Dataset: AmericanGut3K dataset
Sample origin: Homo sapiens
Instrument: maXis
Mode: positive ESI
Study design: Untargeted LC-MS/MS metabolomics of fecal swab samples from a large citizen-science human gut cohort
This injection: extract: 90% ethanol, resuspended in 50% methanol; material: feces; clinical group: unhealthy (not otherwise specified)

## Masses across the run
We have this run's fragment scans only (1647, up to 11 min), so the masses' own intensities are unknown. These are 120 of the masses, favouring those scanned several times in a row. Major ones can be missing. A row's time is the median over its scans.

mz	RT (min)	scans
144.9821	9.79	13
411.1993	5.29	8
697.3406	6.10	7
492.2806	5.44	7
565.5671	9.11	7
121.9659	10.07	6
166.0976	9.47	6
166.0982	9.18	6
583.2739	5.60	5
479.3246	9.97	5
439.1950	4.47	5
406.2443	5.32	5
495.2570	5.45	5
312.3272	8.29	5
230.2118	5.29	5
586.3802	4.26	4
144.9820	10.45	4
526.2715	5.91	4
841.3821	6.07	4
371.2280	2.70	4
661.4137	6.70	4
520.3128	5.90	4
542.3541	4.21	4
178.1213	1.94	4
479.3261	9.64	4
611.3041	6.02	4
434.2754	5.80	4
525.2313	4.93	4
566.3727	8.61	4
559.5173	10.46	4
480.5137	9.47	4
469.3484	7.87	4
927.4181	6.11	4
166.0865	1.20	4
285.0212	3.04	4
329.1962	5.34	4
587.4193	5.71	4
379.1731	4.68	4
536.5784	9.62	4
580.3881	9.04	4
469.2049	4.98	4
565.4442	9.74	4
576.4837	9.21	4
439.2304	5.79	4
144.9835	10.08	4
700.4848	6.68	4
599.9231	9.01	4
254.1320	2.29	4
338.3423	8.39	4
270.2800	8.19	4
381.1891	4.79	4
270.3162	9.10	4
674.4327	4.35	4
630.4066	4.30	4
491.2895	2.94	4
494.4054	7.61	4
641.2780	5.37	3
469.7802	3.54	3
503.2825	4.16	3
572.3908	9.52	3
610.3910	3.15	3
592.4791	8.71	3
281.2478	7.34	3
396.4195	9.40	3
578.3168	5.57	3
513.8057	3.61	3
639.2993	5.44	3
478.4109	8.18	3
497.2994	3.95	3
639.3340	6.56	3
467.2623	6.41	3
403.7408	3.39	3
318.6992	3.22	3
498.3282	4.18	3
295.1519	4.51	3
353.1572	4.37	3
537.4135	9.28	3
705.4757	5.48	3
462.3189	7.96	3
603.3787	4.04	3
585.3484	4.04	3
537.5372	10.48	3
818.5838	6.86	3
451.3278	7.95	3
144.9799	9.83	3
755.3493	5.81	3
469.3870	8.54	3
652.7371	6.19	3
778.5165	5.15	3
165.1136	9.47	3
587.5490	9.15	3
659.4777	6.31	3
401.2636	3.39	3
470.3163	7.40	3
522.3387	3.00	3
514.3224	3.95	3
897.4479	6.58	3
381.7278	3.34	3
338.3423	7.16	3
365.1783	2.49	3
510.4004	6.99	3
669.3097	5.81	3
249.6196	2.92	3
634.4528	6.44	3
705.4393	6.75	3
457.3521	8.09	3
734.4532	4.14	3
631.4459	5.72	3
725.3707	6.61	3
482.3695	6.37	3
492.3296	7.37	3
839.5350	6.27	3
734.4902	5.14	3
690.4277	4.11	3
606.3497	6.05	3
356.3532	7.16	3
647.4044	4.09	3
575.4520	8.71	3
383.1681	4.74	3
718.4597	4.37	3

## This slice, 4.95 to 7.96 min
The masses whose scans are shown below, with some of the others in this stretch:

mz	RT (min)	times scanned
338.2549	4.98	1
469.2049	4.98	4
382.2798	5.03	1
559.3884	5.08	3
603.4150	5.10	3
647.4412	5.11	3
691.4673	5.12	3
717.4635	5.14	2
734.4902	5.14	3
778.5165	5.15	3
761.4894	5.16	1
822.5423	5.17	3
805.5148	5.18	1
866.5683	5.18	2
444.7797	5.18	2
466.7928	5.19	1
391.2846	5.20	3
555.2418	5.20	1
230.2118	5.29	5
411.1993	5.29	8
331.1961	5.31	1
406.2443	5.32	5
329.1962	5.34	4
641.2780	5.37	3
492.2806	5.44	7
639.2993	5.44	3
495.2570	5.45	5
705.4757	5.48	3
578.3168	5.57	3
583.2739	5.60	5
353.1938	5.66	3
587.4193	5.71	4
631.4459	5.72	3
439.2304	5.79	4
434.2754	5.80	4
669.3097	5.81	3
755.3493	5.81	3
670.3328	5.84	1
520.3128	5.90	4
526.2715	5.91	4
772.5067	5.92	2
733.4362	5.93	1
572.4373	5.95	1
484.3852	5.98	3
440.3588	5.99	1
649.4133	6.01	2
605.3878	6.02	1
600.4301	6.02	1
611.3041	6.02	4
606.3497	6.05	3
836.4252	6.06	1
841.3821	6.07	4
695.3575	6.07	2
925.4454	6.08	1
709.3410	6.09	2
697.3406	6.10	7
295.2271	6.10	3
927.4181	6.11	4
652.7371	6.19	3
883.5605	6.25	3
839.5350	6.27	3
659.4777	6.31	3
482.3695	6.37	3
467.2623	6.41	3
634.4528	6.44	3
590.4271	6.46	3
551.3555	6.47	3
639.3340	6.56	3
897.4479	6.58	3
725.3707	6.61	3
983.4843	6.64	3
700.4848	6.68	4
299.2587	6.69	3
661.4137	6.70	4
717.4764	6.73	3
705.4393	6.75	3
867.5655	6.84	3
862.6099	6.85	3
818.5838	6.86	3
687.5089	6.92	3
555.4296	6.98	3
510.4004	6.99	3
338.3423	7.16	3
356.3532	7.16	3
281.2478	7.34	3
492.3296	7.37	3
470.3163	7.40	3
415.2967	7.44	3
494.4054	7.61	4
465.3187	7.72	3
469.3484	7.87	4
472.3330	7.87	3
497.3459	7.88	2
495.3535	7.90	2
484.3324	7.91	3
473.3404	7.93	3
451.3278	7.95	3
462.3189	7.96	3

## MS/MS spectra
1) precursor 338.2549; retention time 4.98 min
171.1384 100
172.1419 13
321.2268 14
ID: Ion formula probably C16H36NO6+. Another ion of the same compound would help confirm this. (p = 0.79).
Peak formulas, by exact mass: 321.2268 C16H33O6+ (loss of NH3) | 171.1384 C10H19O2+

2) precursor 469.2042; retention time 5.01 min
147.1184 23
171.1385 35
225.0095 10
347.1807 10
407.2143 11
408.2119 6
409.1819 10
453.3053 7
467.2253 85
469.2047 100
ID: Ion formula probably C21H34NaO10+. This scan alone may not settle the call.

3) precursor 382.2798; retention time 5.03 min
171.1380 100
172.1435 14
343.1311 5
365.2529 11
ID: C18H40NO7+; most likely C18H36O7 as [M+NH4]+. No structure assigned. This scan alone may not settle the call. (p = 0.92).
Chance of each structure for C18H36O7 [M+NH4]+: 42% CCCCCCCC(=O)OCCOCCOCCOCCOCCO | 58% something else
Peak formulas, by exact mass: 365.2529 C18H37O7+ (loss of NH3) | 171.1380 C10H19O2+

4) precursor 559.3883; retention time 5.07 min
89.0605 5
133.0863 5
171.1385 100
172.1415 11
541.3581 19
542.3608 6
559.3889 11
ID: Low-mass fragments fit 171.1385 C10H19O2+.

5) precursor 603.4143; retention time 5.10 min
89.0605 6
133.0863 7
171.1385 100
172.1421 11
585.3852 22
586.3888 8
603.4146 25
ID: Low-mass fragments fit 171.1385 C10H19O2+, 89.0605 C4H9O2+.

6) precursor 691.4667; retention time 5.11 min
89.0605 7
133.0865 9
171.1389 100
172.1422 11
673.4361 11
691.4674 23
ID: Ion formula probably C32H68NO14+. What was isolated is the M+1 isotope of that ion.

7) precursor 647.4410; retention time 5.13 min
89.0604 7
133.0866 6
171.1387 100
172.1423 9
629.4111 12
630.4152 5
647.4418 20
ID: Low-mass fragments fit 89.0604 C4H9O2+.

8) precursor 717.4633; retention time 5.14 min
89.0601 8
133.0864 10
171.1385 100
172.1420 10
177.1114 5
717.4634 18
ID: [M+H]+ of C34H68O15, probably CCCCCCCC(=O)OCCOCCOCCOCCOCCOCCOCCOCCOCCOCCOCCOCCOCCO. (p = 0.75). Likely class: Fatty Acyls.
Chance of each structure for C34H68O15 [M+H]+: 75% CCCCCCCC(=O)OCCOCCOCCOCCOCCOCCOCCOCCOCCOCCOCCOCCOCCO | 25% something else
Peak formulas, by exact mass: 717.4634 C34H69O15+ (precursor) | 171.1385 C10H19O2+ from *CCOC(=O)CCCCCCC | 89.0601 C4H9O2+ from *CCOCCO

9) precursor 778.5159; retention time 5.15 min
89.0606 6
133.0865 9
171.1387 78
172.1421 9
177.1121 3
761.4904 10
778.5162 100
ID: The ion is C36H76NO16+. Another ion of the same compound would help confirm this.

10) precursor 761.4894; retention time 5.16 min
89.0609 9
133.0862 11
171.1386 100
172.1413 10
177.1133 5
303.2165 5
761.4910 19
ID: Tentatively CCCCCCCC(=O)OCCOCCOCCOCCOCCOCCOCCOCCOCCOCCOCCOCCOCCOCCO (C36H72O16, [M+H]+). (p = 0.70). Likely class: Fatty Acyls.
Chance of each structure for C36H72O16 [M+H]+: 70% CCCCCCCC(=O)OCCOCCOCCOCCOCCOCCOCCOCCOCCOCCOCCOCCOCCOCCO | 6% CCCCC(CC)C(=O)OCCOCCOCCOCCOCCOCCOCCOCCOCCOCCOCCOCCOCCOCCO | 24% something else
Peak formulas, by exact mass: 761.4910 C36H73O16+ (precursor) | 303.2165 C16H31O5+ | 171.1386 C10H19O2+

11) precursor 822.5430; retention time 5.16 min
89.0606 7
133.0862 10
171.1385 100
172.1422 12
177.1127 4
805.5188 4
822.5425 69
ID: [M+NH4]+ of C38H76O17, probably CCCCCCCC(=O)OCCOCCOCCOCCOCCOCCOCCOCCOCCOCCOCCOCCOCCOCCOCCO. (p = 0.73). Likely class: Fatty Acyls.
Chance of each structure for C38H76O17 [M+NH4]+: 73% CCCCCCCC(=O)OCCOCCOCCOCCOCCOCCOCCOCCOCCOCCOCCOCCOCCOCCOCCO | 4% CCCCC(CC)C(=O)OCCOCCOCCOCCOCCOCCOCCOCCOCCOCCOCCOCCOCCOCCOCCO | 23% something else
Peak formulas, by exact mass: 822.5425 C38H80NO17+ (precursor) | 805.5188 C38H77O17+ (loss of NH3) | 171.1385 C10H19O2+ from *CCOC(=O)CCCCCCC | 89.0606 C4H9O2+ from *CCOCCO

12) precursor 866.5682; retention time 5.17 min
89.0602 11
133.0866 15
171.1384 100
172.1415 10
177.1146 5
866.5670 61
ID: [M+NH4]+ of C40H80O18, probably CCCCCCCC(=O)OCCOCCOCCOCCOCCOCCOCCOCCOCCOCCOCCOCCOCCOCCOCCOCCO. (p = 0.72). Likely class: Fatty Acyls.
Chance of each structure for C40H80O18 [M+NH4]+: 72% CCCCCCCC(=O)OCCOCCOCCOCCOCCOCCOCCOCCOCCOCCOCCOCCOCCOCCOCCOCCO | 28% something else
Peak formulas, by exact mass: 866.5670 C40H84NO18+ (precursor) | 171.1384 C10H19O2+ from *CCOC(=O)CCCCCCC | 89.0602 C4H9O2+ from *CCOCCO

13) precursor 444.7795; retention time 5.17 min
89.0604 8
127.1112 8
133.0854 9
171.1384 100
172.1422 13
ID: Low-mass fragments fit 171.1384 C10H19O2+, 89.0604 C4H9O2+.

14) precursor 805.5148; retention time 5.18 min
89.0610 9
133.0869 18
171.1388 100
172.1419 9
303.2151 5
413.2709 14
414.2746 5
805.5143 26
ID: Comes out with scan 11, and the two masses fit one molecule, C38H76O17, as [M+NH4]+ there and [M+H]+ here. That would make the ion C38H77O17+.

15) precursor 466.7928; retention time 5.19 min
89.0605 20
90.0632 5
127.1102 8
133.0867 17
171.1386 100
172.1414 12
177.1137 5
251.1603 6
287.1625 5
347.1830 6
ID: Low-mass fragments fit 171.1386 C10H19O2+, 89.0605 C4H9O2+. Possible markers: 89.0605 (polyethylene glycol unit).

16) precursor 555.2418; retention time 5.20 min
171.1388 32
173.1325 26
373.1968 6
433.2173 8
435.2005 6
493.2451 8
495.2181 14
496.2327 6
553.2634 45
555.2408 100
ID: Ion formula probably C25H40NaO12+. Another ion of the same compound would help confirm this.

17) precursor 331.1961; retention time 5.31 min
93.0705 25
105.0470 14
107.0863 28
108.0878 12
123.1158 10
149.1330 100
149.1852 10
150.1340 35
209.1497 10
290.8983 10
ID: Ion formula probably C17H31O4S+. This scan alone may not settle the call. (p = 0.71).
Peak formulas, by exact mass: 149.1330 C11H17+ | 123.1158 C9H15+ | 107.0863 C8H11+ | 93.0705 C7H9+

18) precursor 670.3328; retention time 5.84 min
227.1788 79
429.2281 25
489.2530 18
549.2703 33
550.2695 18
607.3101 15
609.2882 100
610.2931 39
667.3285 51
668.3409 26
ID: Unassigned.

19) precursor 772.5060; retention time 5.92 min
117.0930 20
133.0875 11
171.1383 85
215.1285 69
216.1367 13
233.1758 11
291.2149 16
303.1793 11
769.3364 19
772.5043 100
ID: C37H74NO15+; most likely C37H70O15 as [M+NH4]+. No structure assigned. (p = 0.73).
Peak formulas, by exact mass: 772.5043 C37H74NO15+ (precursor) | 303.1793 C15H27O6+ | 291.2149 C15H31O5+ | 233.1758 C15H23NO+• | 216.1367 C14H18NO+ | 215.1285 C11H19O4+ | 171.1383 C10H19O2+

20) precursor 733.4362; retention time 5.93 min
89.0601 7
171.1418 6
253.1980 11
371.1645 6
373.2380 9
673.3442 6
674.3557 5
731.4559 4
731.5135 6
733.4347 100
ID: Low-mass fragments fit 89.0601 C4H9O2+. Possible markers: 89.0601 (polyethylene glycol unit).

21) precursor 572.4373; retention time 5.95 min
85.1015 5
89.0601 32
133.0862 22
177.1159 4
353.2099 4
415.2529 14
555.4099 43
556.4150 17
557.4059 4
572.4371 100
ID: Tentatively CCCCCCCCCCOCCOCCOCCOCCOCCOCCOCCOCCOCCO or a related isomer (C28H58O10, [M+NH4]+). (p = 0.50). Likely class: Organooxygen compounds.
Peak formulas, by exact mass: 572.4371 C28H62NO10+ (precursor) | 555.4099 C28H59O10+ (loss of NH3) | 415.2529 C18H39O10+ | 89.0601 C4H9O2+ | 85.1015 C6H13+

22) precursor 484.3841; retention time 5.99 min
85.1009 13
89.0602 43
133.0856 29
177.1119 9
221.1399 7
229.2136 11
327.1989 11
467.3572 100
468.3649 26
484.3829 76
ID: Tentatively CCCCCCCCCCOCCOCCOCCOCCOCCOCCOCCO or a related isomer (C24H50O8, [M+NH4]+). (p = 0.56).
Peak formulas, by exact mass: 484.3829 C24H54NO8+ (precursor) | 467.3572 C24H51O8+ (loss of NH3) | 327.1989 C14H31O8+ | 89.0602 C4H9O2+ | 85.1009 C6H13+

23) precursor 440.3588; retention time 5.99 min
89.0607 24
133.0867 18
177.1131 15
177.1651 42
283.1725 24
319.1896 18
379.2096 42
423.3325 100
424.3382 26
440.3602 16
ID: Ion formula probably C22H50NO7+. This scan alone may not settle the call.

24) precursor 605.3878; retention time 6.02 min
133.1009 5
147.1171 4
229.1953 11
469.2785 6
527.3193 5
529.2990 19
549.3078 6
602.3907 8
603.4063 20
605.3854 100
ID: The ion is C29H58NaO11+. Another ion of the same compound would help confirm this.

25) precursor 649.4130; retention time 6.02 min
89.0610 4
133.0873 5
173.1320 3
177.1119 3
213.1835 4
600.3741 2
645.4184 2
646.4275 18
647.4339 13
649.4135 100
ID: The ion is C31H62NaO12+. Another ion of the same compound would help confirm this.

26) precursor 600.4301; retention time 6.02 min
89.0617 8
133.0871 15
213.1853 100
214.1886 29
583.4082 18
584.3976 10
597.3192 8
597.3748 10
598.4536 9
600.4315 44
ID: C29H62NO11+; most likely C29H58O11 as [M+NH4]+. No structure assigned. This scan alone may not settle the call. (p = 0.89).
Chance of each structure for C29H58O11 [M+NH4]+: 17% CCCCCCCCCCC(=O)OCCOCCOCCOCCOCCOCCOCCOCCOCCO (in silico) | 83% something else
Peak formulas, by exact mass: 600.4315 C29H62NO11+ (precursor) | 584.3976 C28H58NO11+ (loss of CH4) | 213.1853 C13H25O2+

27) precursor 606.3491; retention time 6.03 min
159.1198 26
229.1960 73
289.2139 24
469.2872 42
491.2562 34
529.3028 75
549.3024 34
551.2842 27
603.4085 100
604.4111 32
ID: Ion formula probably C29H52NO12+. This scan alone may not settle the call.

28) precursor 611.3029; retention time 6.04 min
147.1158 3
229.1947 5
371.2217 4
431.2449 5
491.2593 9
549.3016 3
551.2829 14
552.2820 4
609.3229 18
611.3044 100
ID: Ion formula probably C29H48NaO12+. This scan alone may not settle the call.

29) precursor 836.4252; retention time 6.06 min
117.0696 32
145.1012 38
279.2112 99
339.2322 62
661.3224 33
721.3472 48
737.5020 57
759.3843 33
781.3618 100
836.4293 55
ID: Ion formula probably C39H66NO18+. Another ion of the same compound would help confirm this. (p = 0.54).
Peak formulas, by exact mass: 836.4293 C39H66NO18+ (precursor) | 759.3843 C33H61NO18+• | 721.3472 C33H55NO16+• | 661.3224 C28H53O17+ | 339.2322 C23H31O2+ | 279.2112 C21H27+ | 145.1012 C11H13+ | 117.0696 C9H9+

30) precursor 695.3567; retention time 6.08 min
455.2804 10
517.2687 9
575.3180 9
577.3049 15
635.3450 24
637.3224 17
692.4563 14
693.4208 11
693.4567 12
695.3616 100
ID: No confident match or formula.

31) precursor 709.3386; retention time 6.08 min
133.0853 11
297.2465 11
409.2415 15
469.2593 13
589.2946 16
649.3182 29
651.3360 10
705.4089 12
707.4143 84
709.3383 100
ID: Ion formula probably C34H54NaO14+. This scan alone may not settle the call.

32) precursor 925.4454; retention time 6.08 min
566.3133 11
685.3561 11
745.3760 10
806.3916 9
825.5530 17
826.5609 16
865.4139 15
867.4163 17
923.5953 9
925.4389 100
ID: Ion formula probably C44H70NaO19+. This scan alone may not settle the call.

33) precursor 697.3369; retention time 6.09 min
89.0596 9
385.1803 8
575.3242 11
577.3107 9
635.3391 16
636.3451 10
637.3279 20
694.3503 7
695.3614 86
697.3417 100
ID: Ion formula probably C33H54NaO14+. This scan alone may not settle the call.

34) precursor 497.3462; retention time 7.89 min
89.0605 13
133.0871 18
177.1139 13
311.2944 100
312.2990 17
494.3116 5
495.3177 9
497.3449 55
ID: Ion formula probably C26H50NaO7+. Another ion of the same compound would help confirm this. (p = 0.69).
Peak formulas, by exact mass: 497.3449 C26H50NaO7+ (precursor) | 311.2944 C20H39O2+

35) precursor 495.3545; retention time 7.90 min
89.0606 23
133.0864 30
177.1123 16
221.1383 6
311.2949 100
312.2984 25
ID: Ion formula probably C24H52N2O6P+. This scan alone may not settle the call. (p = 0.80).
Peak formulas, by exact mass: 311.2949 C20H39O2+

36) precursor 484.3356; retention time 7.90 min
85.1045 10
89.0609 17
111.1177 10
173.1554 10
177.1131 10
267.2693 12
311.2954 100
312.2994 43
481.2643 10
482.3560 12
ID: Unknown.

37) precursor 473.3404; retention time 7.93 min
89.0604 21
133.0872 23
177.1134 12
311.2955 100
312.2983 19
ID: Ion formula probably C28H45N2O4+. This scan alone may not settle the call. (p = 0.50).
Peak formulas, by exact mass: 311.2955 C20H39O2+

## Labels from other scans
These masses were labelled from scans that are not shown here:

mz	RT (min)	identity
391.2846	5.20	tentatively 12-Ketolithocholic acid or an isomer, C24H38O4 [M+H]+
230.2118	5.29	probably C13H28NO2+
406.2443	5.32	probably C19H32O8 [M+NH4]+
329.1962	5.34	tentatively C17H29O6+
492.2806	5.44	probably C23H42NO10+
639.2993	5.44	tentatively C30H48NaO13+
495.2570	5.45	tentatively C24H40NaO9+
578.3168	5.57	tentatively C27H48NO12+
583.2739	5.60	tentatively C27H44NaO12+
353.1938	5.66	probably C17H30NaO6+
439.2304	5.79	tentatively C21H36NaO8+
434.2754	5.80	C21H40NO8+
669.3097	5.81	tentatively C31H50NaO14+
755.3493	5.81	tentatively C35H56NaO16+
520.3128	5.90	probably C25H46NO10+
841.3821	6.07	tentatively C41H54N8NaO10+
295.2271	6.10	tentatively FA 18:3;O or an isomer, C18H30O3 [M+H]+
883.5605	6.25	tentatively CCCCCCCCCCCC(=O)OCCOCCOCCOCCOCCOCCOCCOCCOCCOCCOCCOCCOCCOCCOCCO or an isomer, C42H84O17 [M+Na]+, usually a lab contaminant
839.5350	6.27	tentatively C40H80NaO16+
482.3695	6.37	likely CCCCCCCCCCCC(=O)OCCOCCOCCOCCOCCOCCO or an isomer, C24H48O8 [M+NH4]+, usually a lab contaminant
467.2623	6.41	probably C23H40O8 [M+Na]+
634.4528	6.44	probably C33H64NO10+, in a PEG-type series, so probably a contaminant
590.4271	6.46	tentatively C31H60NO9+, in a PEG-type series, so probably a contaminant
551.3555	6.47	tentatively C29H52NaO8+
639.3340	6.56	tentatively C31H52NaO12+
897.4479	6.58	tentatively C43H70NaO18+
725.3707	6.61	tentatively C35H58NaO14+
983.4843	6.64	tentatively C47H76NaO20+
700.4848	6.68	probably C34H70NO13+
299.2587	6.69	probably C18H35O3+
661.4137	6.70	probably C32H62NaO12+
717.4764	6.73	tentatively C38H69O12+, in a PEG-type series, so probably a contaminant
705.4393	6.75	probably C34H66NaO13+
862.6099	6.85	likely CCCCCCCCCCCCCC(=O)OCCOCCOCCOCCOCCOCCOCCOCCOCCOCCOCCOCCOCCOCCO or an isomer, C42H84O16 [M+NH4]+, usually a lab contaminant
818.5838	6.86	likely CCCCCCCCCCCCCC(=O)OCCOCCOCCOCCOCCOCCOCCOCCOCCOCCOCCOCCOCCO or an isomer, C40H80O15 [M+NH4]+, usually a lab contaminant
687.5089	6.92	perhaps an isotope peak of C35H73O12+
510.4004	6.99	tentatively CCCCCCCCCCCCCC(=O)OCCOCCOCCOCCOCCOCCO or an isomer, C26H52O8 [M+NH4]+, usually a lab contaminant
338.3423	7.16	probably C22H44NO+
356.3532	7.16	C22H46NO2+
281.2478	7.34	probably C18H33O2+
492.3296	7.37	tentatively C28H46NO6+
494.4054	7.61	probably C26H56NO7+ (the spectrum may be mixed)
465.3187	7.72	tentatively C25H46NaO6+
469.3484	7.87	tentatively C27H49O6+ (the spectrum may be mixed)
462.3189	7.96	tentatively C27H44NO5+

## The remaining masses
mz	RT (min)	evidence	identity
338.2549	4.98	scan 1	tentatively C16H36NO6+
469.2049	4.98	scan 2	tentatively C21H34NaO10+
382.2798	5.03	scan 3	probably C18H36O7 [M+NH4]+
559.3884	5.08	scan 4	no label
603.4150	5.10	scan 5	no label
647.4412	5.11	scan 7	no label
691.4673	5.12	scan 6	perhaps an isotope peak of C32H68NO14+
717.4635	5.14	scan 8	likely CCCCCCCC(=O)OCCOCCOCCOCCOCCOCCOCCOCCOCCOCCOCCOCCOCCO, C34H68O15 [M+H]+, usually a lab contaminant
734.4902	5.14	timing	probably [M+NH4]+ of the molecule that gives 717.4635 (C34H68O15), usually a lab contaminant
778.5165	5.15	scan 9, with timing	probably [M+NH4]+ of the molecule that gives 761.4894 (C36H72O16), usually a lab contaminant
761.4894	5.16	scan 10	tentatively CCCCCCCC(=O)OCCOCCOCCOCCOCCOCCOCCOCCOCCOCCOCCOCCOCCOCCO, C36H72O16 [M+H]+, usually a lab contaminant
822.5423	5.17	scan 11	likely CCCCCCCC(=O)OCCOCCOCCOCCOCCOCCOCCOCCOCCOCCOCCOCCOCCOCCOCCO, C38H76O17 [M+NH4]+, usually a lab contaminant
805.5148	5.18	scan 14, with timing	probably [M+H]+ of the molecule that gives 822.5423 (C38H76O17), usually a lab contaminant
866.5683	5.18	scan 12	likely CCCCCCCC(=O)OCCOCCOCCOCCOCCOCCOCCOCCOCCOCCOCCOCCOCCOCCOCCOCCO, C40H80O18 [M+NH4]+, usually a lab contaminant
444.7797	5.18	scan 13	no label
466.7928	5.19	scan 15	no label
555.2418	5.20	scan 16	tentatively C25H40NaO12+
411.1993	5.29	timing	probably [M+Na]+ of the molecule that gives 406.2443 (C19H32O8)
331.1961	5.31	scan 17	tentatively C17H31O4S+
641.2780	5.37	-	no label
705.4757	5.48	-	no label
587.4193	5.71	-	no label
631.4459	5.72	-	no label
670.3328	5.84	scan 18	no label
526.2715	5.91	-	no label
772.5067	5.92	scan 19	probably C37H70O15 [M+NH4]+
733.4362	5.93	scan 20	no label
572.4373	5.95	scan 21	tentatively CCCCCCCCCCOCCOCCOCCOCCOCCOCCOCCOCCOCCO or an isomer, C28H58O10 [M+NH4]+, usually a lab contaminant
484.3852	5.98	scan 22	tentatively CCCCCCCCCCOCCOCCOCCOCCOCCOCCOCCO or an isomer, C24H50O8 [M+NH4]+, usually a lab contaminant
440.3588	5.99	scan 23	tentatively C22H50NO7+
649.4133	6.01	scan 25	probably C31H62NaO12+
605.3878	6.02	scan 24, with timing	probably [M+Na]+ of the molecule that gives 600.4301 (C29H58O11)
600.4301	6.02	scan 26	probably C29H58O11 [M+NH4]+
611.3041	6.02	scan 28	tentatively C29H48NaO12+
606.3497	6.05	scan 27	tentatively C29H52NO12+
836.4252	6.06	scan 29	tentatively C39H66NO18+
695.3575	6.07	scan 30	no label
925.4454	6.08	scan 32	tentatively C44H70NaO19+
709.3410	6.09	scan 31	tentatively C34H54NaO14+
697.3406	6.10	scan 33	tentatively C33H54NaO14+
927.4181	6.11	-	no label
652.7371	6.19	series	likely an ethoxylated polymer, one of a series with steps of C2H4O
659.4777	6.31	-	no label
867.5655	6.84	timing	probably [M+Na]+ of the molecule that gives 862.6099 (C42H84O16), usually a lab contaminant
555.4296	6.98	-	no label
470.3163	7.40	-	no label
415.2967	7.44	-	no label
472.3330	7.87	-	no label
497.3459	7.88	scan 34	tentatively C26H50NaO7+
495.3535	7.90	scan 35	tentatively C24H52N2O6P+
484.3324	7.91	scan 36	no label
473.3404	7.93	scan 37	tentatively C28H45N2O4+
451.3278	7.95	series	likely an ethoxylated polymer, one of a series with steps of C2H4O

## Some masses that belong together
- At 5.14 min, 2 masses probably come from one molecule, likely CCCCCCCC(=O)OCCOCCOCCOCCOCCOCCOCCOCCOCCOCCOCCOCCOCCO (C34H68O15), usually a lab contaminant: 717.4635 [M+H]+ and 734.4902 [M+NH4]+.
- At 5.16 min, 2 masses probably come from one molecule, tentatively CCCCCCCC(=O)OCCOCCOCCOCCOCCOCCOCCOCCOCCOCCOCCOCCOCCOCCO (C36H72O16), usually a lab contaminant: 761.4894 [M+H]+ and 778.5165 [M+NH4]+.
- At 5.17 min, 2 masses probably come from one molecule, likely CCCCCCCC(=O)OCCOCCOCCOCCOCCOCCOCCOCCOCCOCCOCCOCCOCCOCCOCCO (C38H76O17), usually a lab contaminant: 822.5423 [M+NH4]+ and 805.5148 [M+H]+.
- At 5.32 min, 2 masses probably come from one molecule, C19H32O8: 406.2443 [M+NH4]+ and 411.1993 [M+Na]+.
- At 6.02 min, 2 masses probably come from one molecule, C29H58O11: 600.4301 [M+NH4]+ and 605.3878 [M+Na]+.
- At 6.85 min, 2 masses probably come from one molecule, likely CCCCCCCCCCCCCC(=O)OCCOCCOCCOCCOCCOCCOCCOCCOCCOCCOCCOCCOCCOCCO or an isomer (C42H84O16), usually a lab contaminant: 862.6099 [M+NH4]+ and 867.5655 [M+Na]+.